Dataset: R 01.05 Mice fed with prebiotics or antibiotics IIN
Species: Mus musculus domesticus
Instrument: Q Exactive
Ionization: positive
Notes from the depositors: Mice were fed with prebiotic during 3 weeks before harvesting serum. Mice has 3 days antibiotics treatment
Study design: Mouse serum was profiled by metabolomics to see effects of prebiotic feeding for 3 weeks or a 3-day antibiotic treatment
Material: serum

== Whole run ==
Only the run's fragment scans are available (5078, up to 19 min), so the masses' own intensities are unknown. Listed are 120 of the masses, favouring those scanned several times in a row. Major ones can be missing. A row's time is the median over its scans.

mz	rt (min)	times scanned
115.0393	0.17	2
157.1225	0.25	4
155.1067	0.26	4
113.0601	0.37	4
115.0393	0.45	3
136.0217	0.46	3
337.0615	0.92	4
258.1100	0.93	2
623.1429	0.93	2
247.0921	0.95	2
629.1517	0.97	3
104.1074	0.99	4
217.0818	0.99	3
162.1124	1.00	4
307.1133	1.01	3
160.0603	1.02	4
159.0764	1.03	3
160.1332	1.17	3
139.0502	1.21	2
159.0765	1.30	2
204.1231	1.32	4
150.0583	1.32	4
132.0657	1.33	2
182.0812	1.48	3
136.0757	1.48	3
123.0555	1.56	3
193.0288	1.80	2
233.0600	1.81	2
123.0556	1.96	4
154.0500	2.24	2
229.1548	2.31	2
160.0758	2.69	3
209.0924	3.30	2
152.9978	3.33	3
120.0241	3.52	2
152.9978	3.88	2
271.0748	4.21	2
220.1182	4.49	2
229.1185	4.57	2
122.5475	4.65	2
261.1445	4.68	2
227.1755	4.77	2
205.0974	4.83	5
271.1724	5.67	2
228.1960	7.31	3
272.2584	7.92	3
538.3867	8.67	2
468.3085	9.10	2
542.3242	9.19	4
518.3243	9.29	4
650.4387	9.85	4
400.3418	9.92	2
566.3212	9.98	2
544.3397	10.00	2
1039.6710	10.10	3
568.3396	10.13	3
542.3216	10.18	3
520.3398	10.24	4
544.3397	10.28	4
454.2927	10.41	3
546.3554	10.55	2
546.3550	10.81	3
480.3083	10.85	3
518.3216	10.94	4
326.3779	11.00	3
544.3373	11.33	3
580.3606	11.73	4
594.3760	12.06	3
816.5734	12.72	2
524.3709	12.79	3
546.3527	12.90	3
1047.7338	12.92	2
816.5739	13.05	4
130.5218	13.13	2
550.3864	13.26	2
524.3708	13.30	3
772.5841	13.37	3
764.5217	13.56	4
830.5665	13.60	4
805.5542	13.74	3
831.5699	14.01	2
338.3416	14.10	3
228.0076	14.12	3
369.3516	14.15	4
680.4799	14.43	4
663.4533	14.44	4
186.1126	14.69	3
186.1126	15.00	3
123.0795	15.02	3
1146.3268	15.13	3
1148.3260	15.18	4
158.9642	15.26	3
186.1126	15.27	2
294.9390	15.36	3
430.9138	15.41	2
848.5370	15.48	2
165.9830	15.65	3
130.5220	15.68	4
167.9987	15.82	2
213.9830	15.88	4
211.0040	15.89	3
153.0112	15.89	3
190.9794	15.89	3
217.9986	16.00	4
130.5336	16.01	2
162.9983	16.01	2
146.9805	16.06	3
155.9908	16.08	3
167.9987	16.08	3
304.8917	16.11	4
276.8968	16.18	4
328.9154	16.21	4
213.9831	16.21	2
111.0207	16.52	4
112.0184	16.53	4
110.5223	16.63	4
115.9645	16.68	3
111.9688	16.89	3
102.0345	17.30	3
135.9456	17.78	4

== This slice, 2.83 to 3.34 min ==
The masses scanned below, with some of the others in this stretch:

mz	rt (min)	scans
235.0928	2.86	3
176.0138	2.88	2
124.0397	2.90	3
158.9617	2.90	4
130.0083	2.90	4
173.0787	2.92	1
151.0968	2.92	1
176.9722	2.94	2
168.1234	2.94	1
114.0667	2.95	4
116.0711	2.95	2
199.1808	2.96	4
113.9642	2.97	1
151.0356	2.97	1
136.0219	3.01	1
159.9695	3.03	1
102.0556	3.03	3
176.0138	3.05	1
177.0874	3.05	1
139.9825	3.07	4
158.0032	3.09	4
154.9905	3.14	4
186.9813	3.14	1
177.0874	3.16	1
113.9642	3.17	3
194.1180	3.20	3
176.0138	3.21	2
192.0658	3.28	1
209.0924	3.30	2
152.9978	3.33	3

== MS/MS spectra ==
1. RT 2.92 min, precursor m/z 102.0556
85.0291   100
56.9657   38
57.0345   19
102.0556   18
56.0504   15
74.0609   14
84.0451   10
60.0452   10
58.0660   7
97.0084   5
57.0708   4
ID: Ion C4H8NO2+, likely [M+H]+ of C4H7NO2; structure open.
Fragment ions:
  56.0504 C3H6N+ loss of CH2O2
  57.0345 C3H5O+ loss of CH3NO
  58.0660 C3H8N+ loss of CO2
  60.0452 C2H6NO+ loss of C2H2O
  74.0609 C3H8NO+ loss of CO
  84.0451 C4H6NO+ loss of H2O
  85.0291 C4H5O2+ loss of NH3
  102.0556 C4H8NO2+ (precursor)
Chance of each structure for C4H7NO2 [M+H]+:
  Acetoacetamide, CC(=O)CC(N)=O 27%
  other 73%

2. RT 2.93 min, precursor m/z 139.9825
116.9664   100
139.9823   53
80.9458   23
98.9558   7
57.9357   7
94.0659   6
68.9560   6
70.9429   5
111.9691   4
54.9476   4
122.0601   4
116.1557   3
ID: Likely inorganic or metal-containing ion.

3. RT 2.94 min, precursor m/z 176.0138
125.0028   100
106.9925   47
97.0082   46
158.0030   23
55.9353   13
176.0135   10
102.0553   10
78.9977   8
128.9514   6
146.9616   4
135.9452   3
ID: Losses from the precursor: H2O to 158.0030.

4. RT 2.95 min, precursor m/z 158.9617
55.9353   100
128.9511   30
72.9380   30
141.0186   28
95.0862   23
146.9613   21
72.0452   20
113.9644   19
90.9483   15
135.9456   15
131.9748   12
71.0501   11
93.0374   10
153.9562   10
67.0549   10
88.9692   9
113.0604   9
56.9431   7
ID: Likely salt cluster ion.

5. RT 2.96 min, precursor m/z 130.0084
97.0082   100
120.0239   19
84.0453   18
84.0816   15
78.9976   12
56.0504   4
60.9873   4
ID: Probably not a sample metabolite as such: aluminium adduct ion, AlC3H5NO3+.

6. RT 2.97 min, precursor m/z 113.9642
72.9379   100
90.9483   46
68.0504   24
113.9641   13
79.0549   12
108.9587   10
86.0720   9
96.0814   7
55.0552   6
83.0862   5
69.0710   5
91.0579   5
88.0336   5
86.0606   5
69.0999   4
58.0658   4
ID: Probably not a sample metabolite as such: iron adduct ion, FeC2H4NO+.

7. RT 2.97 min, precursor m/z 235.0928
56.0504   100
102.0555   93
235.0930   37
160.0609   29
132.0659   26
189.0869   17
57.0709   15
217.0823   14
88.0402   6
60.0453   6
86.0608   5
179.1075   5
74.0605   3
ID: [M+H]+ of C8H14N2O6; best candidate, uncertain: Ethylenediaminetriacetic acid, O=C(O)CNCCN(CC(=O)O)CC(=O)O. Class: Carboxylic acids and derivatives.
Fragment ions:
  56.0504 C3H6N+ loss of C5H9NO6
  57.0709 C4H9+ loss of C4H6N2O6
  60.0453 C2H6NO+ loss of C6H9NO5
  86.0608 C4H8NO+ loss of C4H7NO5
  88.0402 C3H6NO2+ loss of C5H9NO4
  102.0555 C4H8NO2+ loss of C4H7NO4
  132.0659 C5H10NO3+ loss of C3H5NO3
  160.0609 C6H10NO4+ loss of C2H5NO2
  189.0869 C7H13N2O4+ loss of CH2O2
  217.0823 C8H13N2O5+ loss of H2O
  235.0930 C8H15N2O6+ (precursor)
Chance of each structure for C8H14N2O6 [M+H]+:
  Ethylenediaminetriacetic acid, O=C(O)CNCCN(CC(=O)O)CC(=O)O 70%
  other 30%

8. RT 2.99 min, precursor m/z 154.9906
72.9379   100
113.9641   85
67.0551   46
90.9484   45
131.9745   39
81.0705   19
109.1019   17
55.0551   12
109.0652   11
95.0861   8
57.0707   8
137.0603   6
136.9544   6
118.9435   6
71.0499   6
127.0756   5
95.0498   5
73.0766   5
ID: Probably not a sample metabolite as such: iron adduct ion, FeC4H7N2O+.

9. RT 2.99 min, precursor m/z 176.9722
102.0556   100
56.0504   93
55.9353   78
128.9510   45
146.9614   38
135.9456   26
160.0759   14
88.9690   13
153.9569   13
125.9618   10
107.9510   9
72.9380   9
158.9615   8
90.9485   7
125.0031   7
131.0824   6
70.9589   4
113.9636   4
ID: Probably not a sample metabolite as such: iron adduct ion, FeC3H7NO4+. A better scan would help confirm this.

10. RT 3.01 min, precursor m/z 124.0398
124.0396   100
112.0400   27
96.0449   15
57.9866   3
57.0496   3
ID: Ion C6H6NO2+, likely [M+H]+ of C6H5NO2; structure open. A better scan would help confirm this.
Fragment ions:
  96.0449 C5H6NO+ loss of CO
  124.0396 C6H6NO2+ (precursor)
Chance of each structure for C6H5NO2 [M+H]+:
  Picolinic acid, O=C(O)c1ccccn1 9%
  5-hydroxypyridine-2-carbaldehyde, O=Cc1ccc(O)cn1 3%
  other 88%

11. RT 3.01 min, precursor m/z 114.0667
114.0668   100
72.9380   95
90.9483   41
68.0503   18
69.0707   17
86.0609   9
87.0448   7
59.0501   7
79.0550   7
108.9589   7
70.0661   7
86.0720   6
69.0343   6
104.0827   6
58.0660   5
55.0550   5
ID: Ion formula probably C4H8N3O+.

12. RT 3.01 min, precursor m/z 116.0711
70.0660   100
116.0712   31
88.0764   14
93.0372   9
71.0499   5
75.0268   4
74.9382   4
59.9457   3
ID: [M+H]+ of C5H9NO2, probably Proline, O=C(O)C1CCCN1.
Fragment ions:
  70.0660 C4H8N+ pyrrolinium (proline/pyrrolidine immonium)
  71.0499 C4H7O+ loss of CH3NO
  88.0764 C4H10NO+ loss of CO
  116.0712 C5H10NO2+ (precursor)
Chance of each structure for C5H9NO2 [M+H]+:
  Proline, O=C(O)C1CCCN1 72%
  other 28%

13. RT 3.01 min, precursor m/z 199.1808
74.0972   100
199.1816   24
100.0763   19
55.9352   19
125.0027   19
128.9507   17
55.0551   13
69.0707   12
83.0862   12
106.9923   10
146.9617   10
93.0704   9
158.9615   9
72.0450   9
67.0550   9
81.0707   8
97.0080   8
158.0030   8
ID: Ion formula probably C11H23N2O+.
Fragment ions:
  55.0551 C4H7+ loss of C7H16N2O
  67.0550 C5H7+ loss of C6H16N2O
  69.0707 C5H9+ loss of C6H14N2O
  72.0450 C3H6NO+ loss of C8H17N
  74.0972 C4H12N+ loss of C7H11NO
  81.0707 C6H9+ loss of C5H14N2O
  83.0862 C6H11+ loss of C5H12N2O
  93.0704 C7H9+
  100.0763 C5H10NO+ loss of C6H13N
  199.1816 C11H23N2O+ (precursor)
Chance of each structure for C11H22N2O [M+H]+:
  3-cyclohexyl-1,1-diethylurea, CCN(CC)C(=O)NC1CCCCC1 35%
  other 65%

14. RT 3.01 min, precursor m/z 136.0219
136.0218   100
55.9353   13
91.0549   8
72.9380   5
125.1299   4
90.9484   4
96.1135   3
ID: Likely inorganic or metal-containing ion.

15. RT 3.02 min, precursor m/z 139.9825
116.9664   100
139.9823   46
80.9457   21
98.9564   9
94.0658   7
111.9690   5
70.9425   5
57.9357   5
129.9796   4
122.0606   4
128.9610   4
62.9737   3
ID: Likely inorganic or metal-containing ion.

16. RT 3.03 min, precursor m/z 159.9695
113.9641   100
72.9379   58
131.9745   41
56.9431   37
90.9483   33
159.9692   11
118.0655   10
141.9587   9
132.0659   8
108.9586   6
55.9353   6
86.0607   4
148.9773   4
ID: Likely inorganic or metal-containing ion.

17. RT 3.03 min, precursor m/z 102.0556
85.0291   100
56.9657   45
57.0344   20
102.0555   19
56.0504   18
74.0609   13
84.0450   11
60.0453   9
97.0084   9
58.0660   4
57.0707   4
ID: Ion C4H8NO2+, likely [M+H]+ of C4H7NO2; structure open.
Fragment ions:
  56.0504 C3H6N+ loss of CH2O2
  57.0344 C3H5O+ loss of CH3NO
  58.0660 C3H8N+ loss of CO2
  60.0453 C2H6NO+ loss of C2H2O
  74.0609 C3H8NO+ loss of CO
  84.0450 C4H6NO+ loss of H2O
  85.0291 C4H5O2+ loss of NH3
  102.0555 C4H8NO2+ (precursor)
Chance of each structure for C4H7NO2 [M+H]+:
  Acetoacetamide, CC(=O)CC(N)=O 27%
  other 73%

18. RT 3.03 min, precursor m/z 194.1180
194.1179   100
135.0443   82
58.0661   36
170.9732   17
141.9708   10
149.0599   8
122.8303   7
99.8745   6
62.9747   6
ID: [M]+ of C11H16NO2; best candidate, uncertain: (4-carboxyphenyl)methyl-trimethylazanium, C[N+](C)(C)Cc1ccc(C(=O)O)cc1.
Fragment ions:
  58.0661 C3H8N+ loss of C8H8O2
  135.0443 C8H7O2+ loss of C3H9N
  149.0599 C9H9O2+ loss of C2H7N
  194.1179 C11H16NO2+ (precursor)
Chance of each structure for C11H16NO2 [M]+:
  (4-carboxyphenyl)methyl-trimethylazanium, C[N+](C)(C)Cc1ccc(C(=O)O)cc1 54%
  (3-carboxyphenyl)methyl-trimethylazanium, C[N+](C)(C)Cc1cccc(C(=O)O)c1 6%
  other 40%

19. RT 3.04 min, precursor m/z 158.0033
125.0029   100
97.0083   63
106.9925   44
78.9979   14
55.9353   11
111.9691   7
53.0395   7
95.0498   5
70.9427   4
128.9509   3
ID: Unassigned.

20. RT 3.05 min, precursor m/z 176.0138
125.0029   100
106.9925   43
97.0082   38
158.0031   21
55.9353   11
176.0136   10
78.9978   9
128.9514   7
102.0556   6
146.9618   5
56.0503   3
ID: Losses from the precursor: H2O to 158.0031.

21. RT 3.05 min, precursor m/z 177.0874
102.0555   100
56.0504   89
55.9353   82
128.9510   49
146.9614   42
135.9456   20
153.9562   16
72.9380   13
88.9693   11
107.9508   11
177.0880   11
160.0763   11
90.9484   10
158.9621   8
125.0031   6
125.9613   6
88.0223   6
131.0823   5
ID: [M+H]+ of C6H12N2O4; best candidate, uncertain: Ethylenediaminediacetic acid, O=C(O)CNCCNCC(=O)O. Some main peaks are unassigned, so the spectrum may be mixed.

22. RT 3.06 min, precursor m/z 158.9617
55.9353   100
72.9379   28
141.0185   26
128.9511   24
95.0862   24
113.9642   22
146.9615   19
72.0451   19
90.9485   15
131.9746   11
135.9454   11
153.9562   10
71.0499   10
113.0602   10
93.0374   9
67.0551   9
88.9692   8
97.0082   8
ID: Likely salt cluster ion.

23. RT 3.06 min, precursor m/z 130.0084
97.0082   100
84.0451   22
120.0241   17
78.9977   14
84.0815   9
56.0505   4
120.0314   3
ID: Probably not a sample metabolite as such: aluminium adduct ion, AlC3H5NO3+.

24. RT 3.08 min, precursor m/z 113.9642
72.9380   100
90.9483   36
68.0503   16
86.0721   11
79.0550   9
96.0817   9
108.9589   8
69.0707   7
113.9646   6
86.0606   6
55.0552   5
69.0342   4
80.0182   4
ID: Probably not a sample metabolite as such: iron adduct ion, FeC2H4NO+.

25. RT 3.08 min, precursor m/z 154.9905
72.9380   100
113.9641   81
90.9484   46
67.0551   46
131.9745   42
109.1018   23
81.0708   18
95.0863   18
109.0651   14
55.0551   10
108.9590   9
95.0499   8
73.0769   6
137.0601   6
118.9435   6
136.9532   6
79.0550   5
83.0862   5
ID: Probably not a sample metabolite as such: iron adduct ion, FeC4H7N2O+.

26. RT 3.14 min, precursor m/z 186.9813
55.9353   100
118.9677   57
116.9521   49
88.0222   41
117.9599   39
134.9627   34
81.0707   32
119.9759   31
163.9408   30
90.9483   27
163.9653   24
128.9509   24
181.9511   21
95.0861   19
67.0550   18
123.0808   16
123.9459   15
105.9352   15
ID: Likely inorganic or metal-containing ion.

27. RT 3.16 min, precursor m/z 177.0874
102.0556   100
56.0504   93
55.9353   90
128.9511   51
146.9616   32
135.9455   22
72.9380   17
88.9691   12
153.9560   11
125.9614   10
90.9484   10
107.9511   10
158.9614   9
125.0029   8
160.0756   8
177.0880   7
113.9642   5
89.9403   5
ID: [M+H]+ of C6H12N2O4; best candidate, uncertain: Ethylenediaminediacetic acid, O=C(O)CNCCNCC(=O)O. Some main peaks are unassigned, so the spectrum may be mixed.

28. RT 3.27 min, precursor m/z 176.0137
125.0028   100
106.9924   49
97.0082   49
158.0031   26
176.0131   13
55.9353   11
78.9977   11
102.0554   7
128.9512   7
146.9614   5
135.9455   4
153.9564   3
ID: Losses from the precursor: H2O to 158.0031.

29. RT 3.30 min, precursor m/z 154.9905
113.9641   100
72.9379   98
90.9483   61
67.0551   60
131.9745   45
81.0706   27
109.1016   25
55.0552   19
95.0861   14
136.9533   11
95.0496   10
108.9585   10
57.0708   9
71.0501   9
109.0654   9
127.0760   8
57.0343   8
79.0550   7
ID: Probably not a sample metabolite as such: iron adduct ion, FeC4H7N2O+.

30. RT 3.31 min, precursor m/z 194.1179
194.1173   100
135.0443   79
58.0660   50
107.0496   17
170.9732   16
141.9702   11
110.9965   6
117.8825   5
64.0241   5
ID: [M]+ of C11H16NO2; best candidate, uncertain: (4-carboxyphenyl)methyl-trimethylazanium, C[N+](C)(C)Cc1ccc(C(=O)O)cc1.
Fragment ions:
  58.0660 C3H8N+ loss of C8H8O2
  107.0496 C7H7O+ loss of C4H9NO
  135.0443 C8H7O2+ loss of C3H9N
  194.1173 C11H16NO2+ (precursor)
Chance of each structure for C11H16NO2 [M]+:
  (4-carboxyphenyl)methyl-trimethylazanium, C[N+](C)(C)Cc1ccc(C(=O)O)cc1 55%
  (3-carboxyphenyl)methyl-trimethylazanium, C[N+](C)(C)Cc1cccc(C(=O)O)c1 6%
  other 39%

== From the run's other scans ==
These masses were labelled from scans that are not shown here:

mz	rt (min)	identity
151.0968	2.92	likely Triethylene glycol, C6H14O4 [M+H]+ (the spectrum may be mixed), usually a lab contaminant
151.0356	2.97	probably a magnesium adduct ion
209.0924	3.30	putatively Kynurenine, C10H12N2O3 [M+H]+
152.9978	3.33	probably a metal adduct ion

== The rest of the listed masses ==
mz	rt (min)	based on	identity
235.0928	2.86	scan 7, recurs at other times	tentatively Ethylenediaminetriacetic acid, C8H14N2O6 [M+H]+ (perhaps background, or a peak's tail)
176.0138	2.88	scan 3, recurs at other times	unlabelled (perhaps background, or a peak's tail)
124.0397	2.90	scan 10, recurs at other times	probably C6H5NO2 [M+H]+ (perhaps background, or a peak's tail)
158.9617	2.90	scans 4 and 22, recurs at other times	probably a salt cluster ion (perhaps background, or a peak's tail)
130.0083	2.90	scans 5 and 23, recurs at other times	probably an aluminium adduct ion (perhaps background, or a peak's tail)
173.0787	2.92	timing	probably [M+Na]+ of the molecule that gives 151.0968 (likely Triethylene glycol), usually a lab contaminant
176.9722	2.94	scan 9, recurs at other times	probably an iron adduct ion (perhaps background, or a peak's tail)
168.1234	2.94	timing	probably [M+NH4]+ of the molecule that gives 151.0968 (likely Triethylene glycol), usually a lab contaminant
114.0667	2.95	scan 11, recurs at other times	tentatively C4H8N3O+ (perhaps background, or a peak's tail)
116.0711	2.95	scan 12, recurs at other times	likely Proline, C5H9NO2 [M+H]+ (perhaps background, or a peak's tail)
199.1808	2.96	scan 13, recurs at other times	tentatively C11H23N2O+ (perhaps background, or a peak's tail)
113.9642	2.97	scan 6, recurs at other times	probably an iron adduct ion (perhaps background, or a peak's tail)
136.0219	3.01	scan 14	probably an inorganic or metal-containing ion
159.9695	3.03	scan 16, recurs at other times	probably an inorganic or metal-containing ion (perhaps background, or a peak's tail)
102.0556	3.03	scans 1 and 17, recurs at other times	probably C4H7NO2 [M+H]+ (perhaps background, or a peak's tail)
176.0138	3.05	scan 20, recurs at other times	unlabelled (perhaps background, or a peak's tail)
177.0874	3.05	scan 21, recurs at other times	tentatively Ethylenediaminediacetic acid, C6H12N2O4 [M+H]+ (the spectrum may be mixed) (perhaps background, or a peak's tail)
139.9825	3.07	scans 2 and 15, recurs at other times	probably an inorganic or metal-containing ion (perhaps background, or a peak's tail)
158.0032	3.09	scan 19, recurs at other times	unlabelled (perhaps background, or a peak's tail)
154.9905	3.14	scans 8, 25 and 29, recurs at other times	probably an iron adduct ion (perhaps background, or a peak's tail)
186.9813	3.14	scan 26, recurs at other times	probably an inorganic or metal-containing ion (perhaps background, or a peak's tail)
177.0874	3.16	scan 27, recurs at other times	tentatively Ethylenediaminediacetic acid, C6H12N2O4 [M+H]+ (the spectrum may be mixed) (perhaps background, or a peak's tail)
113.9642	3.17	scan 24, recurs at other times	probably an iron adduct ion (perhaps background, or a peak's tail)
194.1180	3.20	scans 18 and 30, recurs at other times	tentatively (4-carboxyphenyl)methyl-trimethylazanium, C11H16NO2 [M]+, usually a lab contaminant (perhaps background, or a peak's tail)
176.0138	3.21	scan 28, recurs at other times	unlabelled (perhaps background, or a peak's tail)
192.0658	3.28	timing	probably [M+H-NH3]+ of the molecule that gives 209.0924 (putatively Kynurenine)

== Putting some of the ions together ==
- At 2.92 min, 3 masses probably come from one molecule, likely Triethylene glycol (C6H14O4), usually a lab contaminant: 151.0968 [M+H]+, 173.0787 [M+Na]+ and 168.1234 [M+NH4]+.
- At 3.30 min, 2 masses probably come from one molecule, putatively Kynurenine (C10H12N2O3): 209.0924 [M+H]+ and 192.0658 [M+H-NH3]+.